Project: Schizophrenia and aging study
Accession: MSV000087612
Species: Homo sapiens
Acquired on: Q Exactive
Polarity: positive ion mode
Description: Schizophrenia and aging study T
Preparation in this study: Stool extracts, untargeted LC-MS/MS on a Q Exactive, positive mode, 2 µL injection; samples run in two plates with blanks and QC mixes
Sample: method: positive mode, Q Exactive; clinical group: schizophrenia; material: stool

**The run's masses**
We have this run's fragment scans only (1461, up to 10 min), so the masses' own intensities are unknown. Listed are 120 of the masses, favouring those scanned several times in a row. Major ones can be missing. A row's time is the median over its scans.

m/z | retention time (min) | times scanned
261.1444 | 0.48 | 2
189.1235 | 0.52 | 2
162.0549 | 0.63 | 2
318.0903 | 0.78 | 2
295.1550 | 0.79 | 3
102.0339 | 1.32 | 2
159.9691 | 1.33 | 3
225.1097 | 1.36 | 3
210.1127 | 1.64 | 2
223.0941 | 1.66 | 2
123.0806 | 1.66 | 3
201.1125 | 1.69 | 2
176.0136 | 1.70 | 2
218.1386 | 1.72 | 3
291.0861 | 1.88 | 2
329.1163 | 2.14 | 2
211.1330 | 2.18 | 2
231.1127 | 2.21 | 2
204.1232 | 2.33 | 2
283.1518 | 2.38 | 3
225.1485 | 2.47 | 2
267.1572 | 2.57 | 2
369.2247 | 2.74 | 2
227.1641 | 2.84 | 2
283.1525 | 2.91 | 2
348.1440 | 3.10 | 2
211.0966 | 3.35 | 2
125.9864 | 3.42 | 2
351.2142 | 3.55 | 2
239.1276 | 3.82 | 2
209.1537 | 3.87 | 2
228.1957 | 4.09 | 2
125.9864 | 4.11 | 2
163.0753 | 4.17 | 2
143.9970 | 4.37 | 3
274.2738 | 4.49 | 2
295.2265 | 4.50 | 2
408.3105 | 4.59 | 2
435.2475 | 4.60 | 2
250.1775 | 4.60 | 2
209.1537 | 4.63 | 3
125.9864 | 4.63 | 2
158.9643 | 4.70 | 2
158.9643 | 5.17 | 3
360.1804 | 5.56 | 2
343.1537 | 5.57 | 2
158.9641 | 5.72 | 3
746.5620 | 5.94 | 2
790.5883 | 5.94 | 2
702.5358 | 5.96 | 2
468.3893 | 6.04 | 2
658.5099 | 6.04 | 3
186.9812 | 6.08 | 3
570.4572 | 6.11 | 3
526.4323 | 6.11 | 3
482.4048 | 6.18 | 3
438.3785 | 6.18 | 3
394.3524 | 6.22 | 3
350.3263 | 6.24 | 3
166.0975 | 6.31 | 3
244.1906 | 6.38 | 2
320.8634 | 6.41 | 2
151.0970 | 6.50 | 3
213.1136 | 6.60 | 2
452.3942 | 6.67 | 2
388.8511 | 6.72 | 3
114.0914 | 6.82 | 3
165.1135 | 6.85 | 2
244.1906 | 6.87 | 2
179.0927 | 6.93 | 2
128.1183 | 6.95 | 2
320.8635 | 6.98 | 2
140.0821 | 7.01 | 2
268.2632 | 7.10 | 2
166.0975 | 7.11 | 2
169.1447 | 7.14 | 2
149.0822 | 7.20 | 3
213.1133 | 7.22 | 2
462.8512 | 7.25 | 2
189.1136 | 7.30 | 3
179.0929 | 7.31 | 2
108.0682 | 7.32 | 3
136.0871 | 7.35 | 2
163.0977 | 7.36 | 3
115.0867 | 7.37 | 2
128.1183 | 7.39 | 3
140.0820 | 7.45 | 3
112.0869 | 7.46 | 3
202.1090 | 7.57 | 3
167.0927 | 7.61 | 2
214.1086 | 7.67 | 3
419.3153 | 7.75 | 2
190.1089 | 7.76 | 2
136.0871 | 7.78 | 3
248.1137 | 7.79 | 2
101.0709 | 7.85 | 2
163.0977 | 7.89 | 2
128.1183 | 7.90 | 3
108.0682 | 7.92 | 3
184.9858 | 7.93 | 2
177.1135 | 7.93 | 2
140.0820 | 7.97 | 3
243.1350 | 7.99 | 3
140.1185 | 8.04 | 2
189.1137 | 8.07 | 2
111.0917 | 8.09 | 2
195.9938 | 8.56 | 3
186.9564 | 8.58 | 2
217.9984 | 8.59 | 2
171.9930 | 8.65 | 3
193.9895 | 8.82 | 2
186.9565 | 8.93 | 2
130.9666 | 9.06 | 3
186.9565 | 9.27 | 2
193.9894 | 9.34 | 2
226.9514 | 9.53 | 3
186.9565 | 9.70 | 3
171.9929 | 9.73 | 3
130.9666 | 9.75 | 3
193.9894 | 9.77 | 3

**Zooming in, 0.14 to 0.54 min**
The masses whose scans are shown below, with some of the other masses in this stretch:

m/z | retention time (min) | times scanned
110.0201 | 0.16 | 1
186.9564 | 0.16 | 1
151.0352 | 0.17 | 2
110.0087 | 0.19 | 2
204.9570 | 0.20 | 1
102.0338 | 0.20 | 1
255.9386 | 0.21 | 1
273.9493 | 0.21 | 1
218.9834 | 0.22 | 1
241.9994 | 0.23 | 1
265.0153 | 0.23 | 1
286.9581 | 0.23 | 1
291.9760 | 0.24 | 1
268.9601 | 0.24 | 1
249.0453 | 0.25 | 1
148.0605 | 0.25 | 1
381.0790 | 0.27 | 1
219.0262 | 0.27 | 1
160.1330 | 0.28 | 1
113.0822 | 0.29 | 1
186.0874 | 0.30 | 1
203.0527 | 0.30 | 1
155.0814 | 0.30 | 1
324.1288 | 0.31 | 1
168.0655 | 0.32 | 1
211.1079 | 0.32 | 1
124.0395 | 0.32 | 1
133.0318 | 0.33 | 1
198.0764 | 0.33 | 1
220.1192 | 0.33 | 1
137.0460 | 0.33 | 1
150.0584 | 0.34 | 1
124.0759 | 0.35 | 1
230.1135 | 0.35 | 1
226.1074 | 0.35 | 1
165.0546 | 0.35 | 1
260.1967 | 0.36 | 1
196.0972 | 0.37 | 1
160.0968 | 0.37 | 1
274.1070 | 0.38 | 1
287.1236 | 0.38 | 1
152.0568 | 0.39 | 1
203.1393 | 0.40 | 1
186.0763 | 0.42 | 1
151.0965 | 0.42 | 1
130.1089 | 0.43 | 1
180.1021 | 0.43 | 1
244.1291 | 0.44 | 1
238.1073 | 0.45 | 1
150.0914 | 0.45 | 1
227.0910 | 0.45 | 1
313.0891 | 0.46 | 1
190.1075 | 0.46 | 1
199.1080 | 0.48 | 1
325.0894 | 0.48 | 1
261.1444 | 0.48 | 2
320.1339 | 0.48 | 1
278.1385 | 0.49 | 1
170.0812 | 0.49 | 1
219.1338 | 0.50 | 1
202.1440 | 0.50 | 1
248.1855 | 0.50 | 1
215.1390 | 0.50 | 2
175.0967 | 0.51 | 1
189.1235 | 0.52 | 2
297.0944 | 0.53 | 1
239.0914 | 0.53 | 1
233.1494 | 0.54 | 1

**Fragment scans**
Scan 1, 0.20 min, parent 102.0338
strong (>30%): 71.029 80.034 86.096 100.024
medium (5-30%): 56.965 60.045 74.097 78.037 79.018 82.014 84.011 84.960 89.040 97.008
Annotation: Unassigned.

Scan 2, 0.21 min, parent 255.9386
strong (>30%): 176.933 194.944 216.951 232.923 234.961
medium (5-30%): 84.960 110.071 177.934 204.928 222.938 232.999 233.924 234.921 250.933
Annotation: Reads as inorganic or metal-containing ion. Estimated probability 0.80.

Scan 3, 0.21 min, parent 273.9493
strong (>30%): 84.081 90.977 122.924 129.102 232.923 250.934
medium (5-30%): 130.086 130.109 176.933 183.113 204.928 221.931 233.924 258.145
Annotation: Reads as inorganic or metal-containing ion. Estimated probability 0.80.

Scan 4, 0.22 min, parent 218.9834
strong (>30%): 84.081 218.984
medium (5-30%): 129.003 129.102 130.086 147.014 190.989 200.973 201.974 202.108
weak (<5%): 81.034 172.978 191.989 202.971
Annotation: Tentative composition C7H4N2NaO3S+. This spectrum alone may not be enough to confirm it.

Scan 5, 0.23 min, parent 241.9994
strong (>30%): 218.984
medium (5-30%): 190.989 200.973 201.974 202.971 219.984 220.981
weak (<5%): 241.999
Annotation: Reads as inorganic or metal-containing ion. Estimated probability 0.80.

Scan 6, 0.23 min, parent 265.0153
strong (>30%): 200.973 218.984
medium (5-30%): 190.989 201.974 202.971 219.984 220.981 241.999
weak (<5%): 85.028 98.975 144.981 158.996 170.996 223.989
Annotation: Reads as inorganic or metal-containing ion. Estimated probability 0.80.

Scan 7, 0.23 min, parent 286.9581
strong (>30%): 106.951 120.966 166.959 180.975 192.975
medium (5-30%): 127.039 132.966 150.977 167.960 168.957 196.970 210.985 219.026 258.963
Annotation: Reads as inorganic or metal-containing ion. This scan alone may not settle the call. Estimated probability 0.78.

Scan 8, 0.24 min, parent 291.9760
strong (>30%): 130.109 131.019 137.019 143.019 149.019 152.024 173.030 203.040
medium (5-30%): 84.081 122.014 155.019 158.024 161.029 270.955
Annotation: Low-mass fragments fit 84.081 C5H10N+. Often a marker: 84.081 (lysine or pipecolate immonium); isomers are possible.

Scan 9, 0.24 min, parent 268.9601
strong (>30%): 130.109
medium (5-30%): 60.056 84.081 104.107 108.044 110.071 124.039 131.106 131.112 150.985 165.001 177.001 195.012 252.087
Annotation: Tentative composition C9H6N2O2PS2+. This scan alone may not settle the call. Some main peaks are unassigned, so the spectrum may be mixed.

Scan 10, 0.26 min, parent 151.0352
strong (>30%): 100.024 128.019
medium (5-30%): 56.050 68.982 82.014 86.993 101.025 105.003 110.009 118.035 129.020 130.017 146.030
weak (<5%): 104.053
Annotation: Probably not a sample metabolite as such: magnesium adduct ion, MgC5H7N2O2+. Estimated probability 0.79.

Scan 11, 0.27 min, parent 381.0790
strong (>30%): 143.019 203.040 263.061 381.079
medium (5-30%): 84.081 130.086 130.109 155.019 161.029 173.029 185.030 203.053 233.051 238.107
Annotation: Low-mass fragments fit 130.086 C6H12NO2+, 84.081 C5H10N+. Often a marker: 84.081 (lysine or pipecolate immonium); isomers are possible.

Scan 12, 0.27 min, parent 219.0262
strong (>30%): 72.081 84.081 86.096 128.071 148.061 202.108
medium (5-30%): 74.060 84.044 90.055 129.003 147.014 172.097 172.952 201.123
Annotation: Low-mass fragments fit 90.055 C3H8NO2+, 84.044 C4H6NO+, 74.060 C3H8NO+. Often a marker: 84.044 (glutamate or glutamine fragment); isomers are possible.

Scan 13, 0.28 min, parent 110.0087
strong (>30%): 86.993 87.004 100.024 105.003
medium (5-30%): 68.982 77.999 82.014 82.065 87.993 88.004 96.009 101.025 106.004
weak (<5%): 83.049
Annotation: Probably not a sample metabolite as such: magnesium adduct ion, MgC3H4NO2+. Estimated probability 0.96.

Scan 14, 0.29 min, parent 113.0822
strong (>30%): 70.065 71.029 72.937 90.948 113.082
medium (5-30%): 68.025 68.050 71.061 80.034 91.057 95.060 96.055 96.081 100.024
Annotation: Ion C4H9N4+, likely [M+H]+ of C4H8N4; structure open.

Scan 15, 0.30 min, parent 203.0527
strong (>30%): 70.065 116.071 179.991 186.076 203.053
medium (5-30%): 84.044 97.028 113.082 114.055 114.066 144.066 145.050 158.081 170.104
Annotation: Low-mass fragments fit 84.044 C4H6NO+. Often a marker: 84.044 (glutamate or glutamine fragment); isomers are possible.

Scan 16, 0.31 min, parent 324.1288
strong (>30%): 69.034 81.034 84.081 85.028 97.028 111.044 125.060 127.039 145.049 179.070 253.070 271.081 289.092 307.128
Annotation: Tentative composition C12H22NO9+. Estimated probability 0.57.
Assigned peaks: m/z 69.034 C4H5O+ | m/z 81.034 C5H5O+ | m/z 84.081 C5H10N+ | m/z 85.028 C4H5O2+ | m/z 97.028 C5H5O2+ | m/z 111.044 C6H7O2+ | m/z 125.060 C7H9O2+ | m/z 127.039 C6H7O3+ | m/z 145.049 C6H9O4+ | m/z 179.070 C10H11O3+ | m/z 253.070 C12H13O6+ | m/z 271.081 C12H15O7+ loss of 2 H2O + NH3 | m/z 289.092 C12H17O8+ loss of H2O + NH3

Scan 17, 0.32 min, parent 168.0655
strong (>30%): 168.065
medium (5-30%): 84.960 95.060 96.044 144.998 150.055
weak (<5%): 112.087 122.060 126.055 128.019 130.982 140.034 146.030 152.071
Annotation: Ion C8H10NO3+, likely [M+H]+ of C8H9NO3; structure open. Estimated probability 0.72.
Assigned peaks: m/z 96.044 C5H6NO+ loss of C3H4O2 | m/z 122.060 C7H8NO+ loss of CH2O2 | m/z 126.055 C6H8NO2+ loss of C2H2O | m/z 140.034 C6H6NO3+ loss of C2H4 | m/z 150.055 C8H8NO2+ loss of H2O | m/z 168.065 precursor

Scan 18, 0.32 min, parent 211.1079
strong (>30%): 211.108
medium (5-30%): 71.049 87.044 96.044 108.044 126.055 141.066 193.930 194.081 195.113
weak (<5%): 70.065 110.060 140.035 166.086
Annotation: The ion is C10H15N2O3+. Estimated probability 0.98.
Assigned peaks: m/z 70.065 C4H8N+ | m/z 71.049 C4H7O+ | m/z 87.044 C4H7O2+ | m/z 96.044 C5H6NO+ | m/z 108.044 C6H6NO+ | m/z 110.060 C6H8NO+ | m/z 126.055 C6H8NO2+ loss of C4H7NO | m/z 140.035 C6H6NO3+ loss of C4H9N | m/z 141.066 C6H9N2O2+ loss of C4H6O | m/z 166.086 C9H12NO2+ loss of CH3NO | m/z 194.081 C10H12NO3+ loss of NH3 | m/z 211.108 precursor

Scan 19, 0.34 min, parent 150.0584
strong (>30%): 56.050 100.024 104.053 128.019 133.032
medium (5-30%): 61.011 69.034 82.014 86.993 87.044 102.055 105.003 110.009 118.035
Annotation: [M+H]+ of C5H11NO2S: Methionine, CSCCC(N)C(=O)O. Estimated probability 0.90. Likely class: Carboxylic acids and derivatives.
Assigned peaks: m/z 56.050 C3H6N+ loss of C2H6O2S | m/z 61.011 C2H5S+ loss of C3H7NO2 | m/z 69.034 C4H5O+ | m/z 87.044 C4H7O2+ loss of CH5NS | m/z 102.055 C4H8NO2+ loss of CH4S | m/z 104.053 C4H10NS+ loss of CH2O2 | m/z 133.032 C5H9O2S+ loss of NH3
Chance of each structure for C5H11NO2S [M+H]+: Methionine, CSCCC(N)C(=O)O (0.90) | not listed (0.10)

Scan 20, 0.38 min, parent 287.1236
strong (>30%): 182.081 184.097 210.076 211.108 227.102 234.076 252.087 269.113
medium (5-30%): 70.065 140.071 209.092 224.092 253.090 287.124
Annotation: Tentative composition C12H19N2O6+. Estimated probability 0.54.
Assigned peaks: m/z 70.065 C4H8N+ | m/z 140.071 C7H10NO2+ | m/z 182.081 C9H12NO3+ | m/z 184.097 C9H14NO3+ | m/z 209.092 C10H13N2O3+ loss of C2H6O3 | m/z 210.076 C10H12NO4+ loss of C2H7NO2 | m/z 211.108 C10H15N2O3+ loss of C2H4O3 | m/z 224.092 C11H14NO4+ loss of CH5NO2 | m/z 227.102 C10H15N2O4+ loss of C2H4O2 | m/z 234.076 C12H12NO4+ loss of 2 H2O + NH3 | m/z 252.087 C12H14NO5+ loss of H2O + NH3 | m/z 269.113 C12H17N2O5+ loss of H2O | m/z 287.124 precursor

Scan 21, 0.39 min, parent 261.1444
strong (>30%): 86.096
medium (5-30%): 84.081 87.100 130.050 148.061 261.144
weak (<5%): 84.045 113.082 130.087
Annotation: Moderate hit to Leu-Glu, CC(C)CC(N)C(=O)NC(CCC(=O)O)C(=O)O; C11H20N2O5 as [M+H]+. The formula is firmer than the structure.
Assigned peaks: m/z 84.045 C4H6NO+ | m/z 84.081 C5H10N+ | m/z 86.096 C5H12N+ | m/z 130.050 C5H8NO3+ | m/z 130.087 C6H12NO2+ | m/z 148.061 C5H10NO4+ | m/z 261.144 precursor

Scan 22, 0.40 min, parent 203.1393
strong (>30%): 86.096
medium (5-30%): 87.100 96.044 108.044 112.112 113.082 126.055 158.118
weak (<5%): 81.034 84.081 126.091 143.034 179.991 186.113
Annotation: Ion C9H19N2O3+, likely [M+H]+ of C9H18N2O3; structure open. Estimated probability 0.94. Likely class: Carboxylic acids and derivatives.
Assigned peaks: m/z 81.034 C5H5O+ | m/z 86.096 C5H12N+ | m/z 96.044 C5H6NO+ | m/z 108.044 C6H6NO+ | m/z 112.112 C7H14N+ loss of C2H5NO3 | m/z 126.055 C6H8NO2+ | m/z 158.118 C8H16NO2+ loss of CH3NO
Chance of each structure for C9H18N2O3 [M+H]+: Leu-ala, CC(C)CC(N)C(=O)NC(C)C(=O)O (0.21) | H-ile-ala-oh, CCC(C)C(N)C(=O)NC(C)C(=O)O (0.06) | not listed (0.73)

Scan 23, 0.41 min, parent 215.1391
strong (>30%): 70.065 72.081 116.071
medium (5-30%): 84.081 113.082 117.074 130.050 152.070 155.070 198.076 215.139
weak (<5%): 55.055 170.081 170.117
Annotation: Tentative: Valylproline (C10H18N2O3, [M+H]+), CC(C)C(N)C(=O)N1CCCC1C(=O)O, or a close isomer. (Carboxylic acids and derivatives).
Assigned peaks: m/z 55.055 C4H7+ | m/z 70.065 C4H8N+ | m/z 72.081 C4H10N+ | m/z 84.081 C5H10N+ | m/z 116.071 C5H10NO2+ loss of C5H9NO | m/z 170.081 C8H12NO3+ loss of C2H7N | m/z 215.139 precursor

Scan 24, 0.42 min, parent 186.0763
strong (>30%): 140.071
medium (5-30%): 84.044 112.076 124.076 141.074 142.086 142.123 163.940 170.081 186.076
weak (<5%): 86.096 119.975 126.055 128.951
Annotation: The ion is C8H12NO4+. Estimated probability 1.00.
Assigned peaks: m/z 84.044 C4H6NO+ | m/z 86.096 C5H12N+ loss of C3O4 | m/z 112.076 C6H10NO+ loss of C2H2O3 | m/z 124.076 C7H10NO+ loss of CH2O3 | m/z 126.055 C6H8NO2+ loss of C2H4O2 | m/z 140.071 C7H10NO2+ loss of CH2O2 | m/z 142.086 C7H12NO2+ loss of CO2 | m/z 186.076 precursor
Chance of each structure for C8H11NO4 [M+H]+: 1-(2-oxopropanoyl)pyrrolidine-2-carboxylic acid, CC(=O)C(=O)N1CCCC1C(=O)O (0.23) | not listed (0.77)

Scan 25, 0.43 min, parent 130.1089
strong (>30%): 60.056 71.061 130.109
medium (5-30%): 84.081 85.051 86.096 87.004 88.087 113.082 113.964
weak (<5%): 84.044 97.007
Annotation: The ion is C4H12N5+. Estimated probability 1.00. Likely class: Organonitrogen compounds.
Assigned peaks: m/z 71.061 C3H7N2+ loss of CH5N3 | m/z 88.087 C3H10N3+ loss of CH2N2 | m/z 113.082 C4H9N4+ loss of NH3 | m/z 130.109 precursor

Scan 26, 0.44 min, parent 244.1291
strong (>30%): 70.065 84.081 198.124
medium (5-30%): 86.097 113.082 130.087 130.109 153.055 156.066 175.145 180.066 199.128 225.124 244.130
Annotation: Ion C10H18N3O4+, likely [M+H]+ of C10H17N3O4; structure open. Estimated probability 0.82.
Assigned peaks: m/z 70.065 C4H8N+ | m/z 84.081 C5H10N+ | m/z 86.097 C5H12N+ | m/z 130.087 C6H12NO2+ | m/z 153.055 C8H9O3+ loss of C2H9N3O | m/z 156.066 C7H10NO3+ loss of C3H8N2O | m/z 180.066 C9H10NO3+ | m/z 198.124 C9H16N3O2+ loss of CH2O2 | m/z 244.130 precursor

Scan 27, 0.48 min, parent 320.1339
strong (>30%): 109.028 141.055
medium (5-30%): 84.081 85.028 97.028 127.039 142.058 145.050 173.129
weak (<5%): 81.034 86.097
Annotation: The ion is C13H22NO8+. Estimated probability 1.00. Likely class: Organooxygen compounds.
Assigned peaks: m/z 85.028 C4H5O2+ | m/z 97.028 C5H5O2+ | m/z 109.028 C6H5O2+ | m/z 127.039 C6H7O3+ | m/z 141.055 C7H9O3+ | m/z 145.050 C6H9O4+

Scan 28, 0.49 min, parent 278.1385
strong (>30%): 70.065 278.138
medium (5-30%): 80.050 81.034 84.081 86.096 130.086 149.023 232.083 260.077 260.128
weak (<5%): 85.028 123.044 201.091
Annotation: Tentative composition C15H20NO4+. Estimated probability 0.56.
Assigned peaks: m/z 70.065 C4H8N+ | m/z 80.050 C5H6N+ | m/z 81.034 C5H5O+ | m/z 84.081 C5H10N+ | m/z 85.028 C4H5O2+ | m/z 86.096 C5H12N+ | m/z 123.044 C7H7O2+ | m/z 130.086 C6H12NO2+ | m/z 149.023 C8H5O3+ | m/z 201.091 C13H13O2+ loss of C2H7NO2 | m/z 260.128 C15H18NO3+ loss of H2O | m/z 278.138 precursor

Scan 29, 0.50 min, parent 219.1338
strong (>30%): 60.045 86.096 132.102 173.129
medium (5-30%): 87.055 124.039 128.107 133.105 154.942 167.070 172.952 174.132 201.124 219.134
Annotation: Ion C9H19N2O4+, likely [M+H]+ of C9H18N2O4; structure open. Estimated probability 0.98. Likely class: Carboxylic acids and derivatives.
Assigned peaks: m/z 60.045 C2H6NO+ | m/z 86.096 C5H12N+ | m/z 87.055 C3H7N2O+ | m/z 124.039 C6H6NO2+ | m/z 128.107 C7H14NO+ loss of C2H5NO3 | m/z 132.102 C6H14NO2+ loss of C3H5NO2 | m/z 173.129 C8H17N2O2+ loss of CH2O2 | m/z 201.124 C9H17N2O3+ loss of H2O | m/z 219.134 precursor
Chance of each structure for C9H18N2O4 [M+H]+: Ser-Ile, CCC(C)C(NC(=O)C(N)CO)C(=O)O (0.06) | Serylleucine, CC(C)CC(NC(=O)C(N)CO)C(=O)O (0.05) | not listed (0.89)

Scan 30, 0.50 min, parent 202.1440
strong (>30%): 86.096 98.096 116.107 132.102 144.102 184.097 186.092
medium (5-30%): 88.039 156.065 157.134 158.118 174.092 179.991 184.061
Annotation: Ion C10H20NO3+, likely [M+H]+ of C10H19NO3; structure open. Estimated probability 0.97. Likely class: Carboxylic acids and derivatives.
Assigned peaks: m/z 86.096 C5H12N+ | m/z 88.039 C3H6NO2+ | m/z 98.096 C6H12N+ | m/z 116.107 C6H14NO+ loss of C4H6O2 | m/z 132.102 C6H14NO2+ loss of C4H6O | m/z 144.102 C7H14NO2+ loss of C3H6O | m/z 158.118 C8H16NO2+ loss of C2H4O
Chance of each structure for C10H19NO3 [M+H]+: CC(=O)CCNC(CC(C)C)C(=O)O (in silico) (0.13) | CC(=O)CC(C)NC(C(=O)O)C(C)C (0.07) | not listed (0.80)

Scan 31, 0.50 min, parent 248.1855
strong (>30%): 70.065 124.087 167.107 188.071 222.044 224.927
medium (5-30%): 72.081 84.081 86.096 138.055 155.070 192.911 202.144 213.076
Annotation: Tentative composition C12H26NO4+.

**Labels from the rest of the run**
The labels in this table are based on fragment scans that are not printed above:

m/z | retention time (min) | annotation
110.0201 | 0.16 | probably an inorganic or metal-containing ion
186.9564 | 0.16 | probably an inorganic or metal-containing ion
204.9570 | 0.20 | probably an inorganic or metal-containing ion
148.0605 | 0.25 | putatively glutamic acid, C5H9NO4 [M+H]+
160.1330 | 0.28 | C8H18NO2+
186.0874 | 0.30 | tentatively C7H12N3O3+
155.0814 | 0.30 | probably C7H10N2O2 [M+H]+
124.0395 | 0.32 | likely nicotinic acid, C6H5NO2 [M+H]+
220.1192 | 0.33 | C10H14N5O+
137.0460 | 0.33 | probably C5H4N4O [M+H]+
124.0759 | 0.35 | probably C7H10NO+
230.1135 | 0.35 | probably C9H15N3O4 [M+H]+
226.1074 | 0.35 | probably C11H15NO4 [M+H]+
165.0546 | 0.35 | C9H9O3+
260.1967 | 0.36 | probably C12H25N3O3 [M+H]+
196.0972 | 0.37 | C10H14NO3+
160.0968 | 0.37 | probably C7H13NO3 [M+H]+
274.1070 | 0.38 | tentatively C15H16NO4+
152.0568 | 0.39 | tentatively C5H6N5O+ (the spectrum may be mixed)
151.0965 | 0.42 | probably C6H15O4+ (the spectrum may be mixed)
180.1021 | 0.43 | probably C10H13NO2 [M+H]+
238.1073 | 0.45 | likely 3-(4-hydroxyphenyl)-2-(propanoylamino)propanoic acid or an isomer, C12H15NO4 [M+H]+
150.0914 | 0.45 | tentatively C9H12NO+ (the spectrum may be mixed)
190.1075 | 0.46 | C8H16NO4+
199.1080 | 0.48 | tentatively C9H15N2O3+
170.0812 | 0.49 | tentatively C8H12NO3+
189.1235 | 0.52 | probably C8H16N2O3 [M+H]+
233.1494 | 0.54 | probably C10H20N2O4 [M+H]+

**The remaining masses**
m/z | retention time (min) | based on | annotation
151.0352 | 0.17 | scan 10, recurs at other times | probably a magnesium adduct ion (perhaps background, or a peak's tail)
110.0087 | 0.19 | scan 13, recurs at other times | probably a magnesium adduct ion (perhaps background, or a peak's tail)
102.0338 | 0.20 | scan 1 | unlabelled
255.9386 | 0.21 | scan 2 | probably an inorganic or metal-containing ion
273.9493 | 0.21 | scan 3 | probably an inorganic or metal-containing ion
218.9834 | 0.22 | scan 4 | tentatively C7H4N2NaO3S+
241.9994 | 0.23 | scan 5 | probably an inorganic or metal-containing ion
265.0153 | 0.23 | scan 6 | probably an inorganic or metal-containing ion
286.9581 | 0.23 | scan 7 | probably an inorganic or metal-containing ion
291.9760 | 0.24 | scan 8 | unlabelled
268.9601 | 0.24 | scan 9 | tentatively C9H6N2O2PS2+ (the spectrum may be mixed)
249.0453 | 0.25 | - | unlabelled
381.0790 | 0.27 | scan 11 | unlabelled
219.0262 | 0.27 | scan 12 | unlabelled
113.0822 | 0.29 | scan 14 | probably C4H8N4 [M+H]+
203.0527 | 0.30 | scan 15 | unlabelled
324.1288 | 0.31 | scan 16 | tentatively C12H22NO9+
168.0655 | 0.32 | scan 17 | probably C8H9NO3 [M+H]+
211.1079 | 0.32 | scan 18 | C10H15N2O3+
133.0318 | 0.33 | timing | probably [M+H-NH3]+ of the molecule that gives 150.0584 (Methionine)
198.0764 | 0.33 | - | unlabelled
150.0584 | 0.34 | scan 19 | Methionine, C5H11NO2S [M+H]+
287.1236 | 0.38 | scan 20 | tentatively C12H19N2O6+
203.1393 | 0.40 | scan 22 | probably C9H18N2O3 [M+H]+
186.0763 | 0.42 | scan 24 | C8H12NO4+
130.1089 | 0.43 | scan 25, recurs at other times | C4H12N5+ (perhaps background, or a peak's tail)
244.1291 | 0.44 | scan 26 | probably C10H17N3O4 [M+H]+
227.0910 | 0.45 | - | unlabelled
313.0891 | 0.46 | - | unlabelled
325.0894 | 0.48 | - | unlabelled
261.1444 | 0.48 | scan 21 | tentatively Leu-Glu or an isomer, C11H20N2O5 [M+H]+
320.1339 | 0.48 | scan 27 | C13H22NO8+
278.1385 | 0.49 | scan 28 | tentatively C15H20NO4+
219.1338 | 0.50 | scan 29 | probably C9H18N2O4 [M+H]+
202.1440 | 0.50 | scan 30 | probably C10H19NO3 [M+H]+
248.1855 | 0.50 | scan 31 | tentatively C12H26NO4+
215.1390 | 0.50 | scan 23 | tentatively Valylproline or an isomer, C10H18N2O3 [M+H]+
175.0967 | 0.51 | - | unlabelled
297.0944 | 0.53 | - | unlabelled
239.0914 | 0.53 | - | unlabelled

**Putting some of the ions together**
- At 0.34 min, 2 masses probably come from one molecule, Methionine (C5H11NO2S): 150.0584 [M+H]+ and 133.0318 [M+H-NH3]+.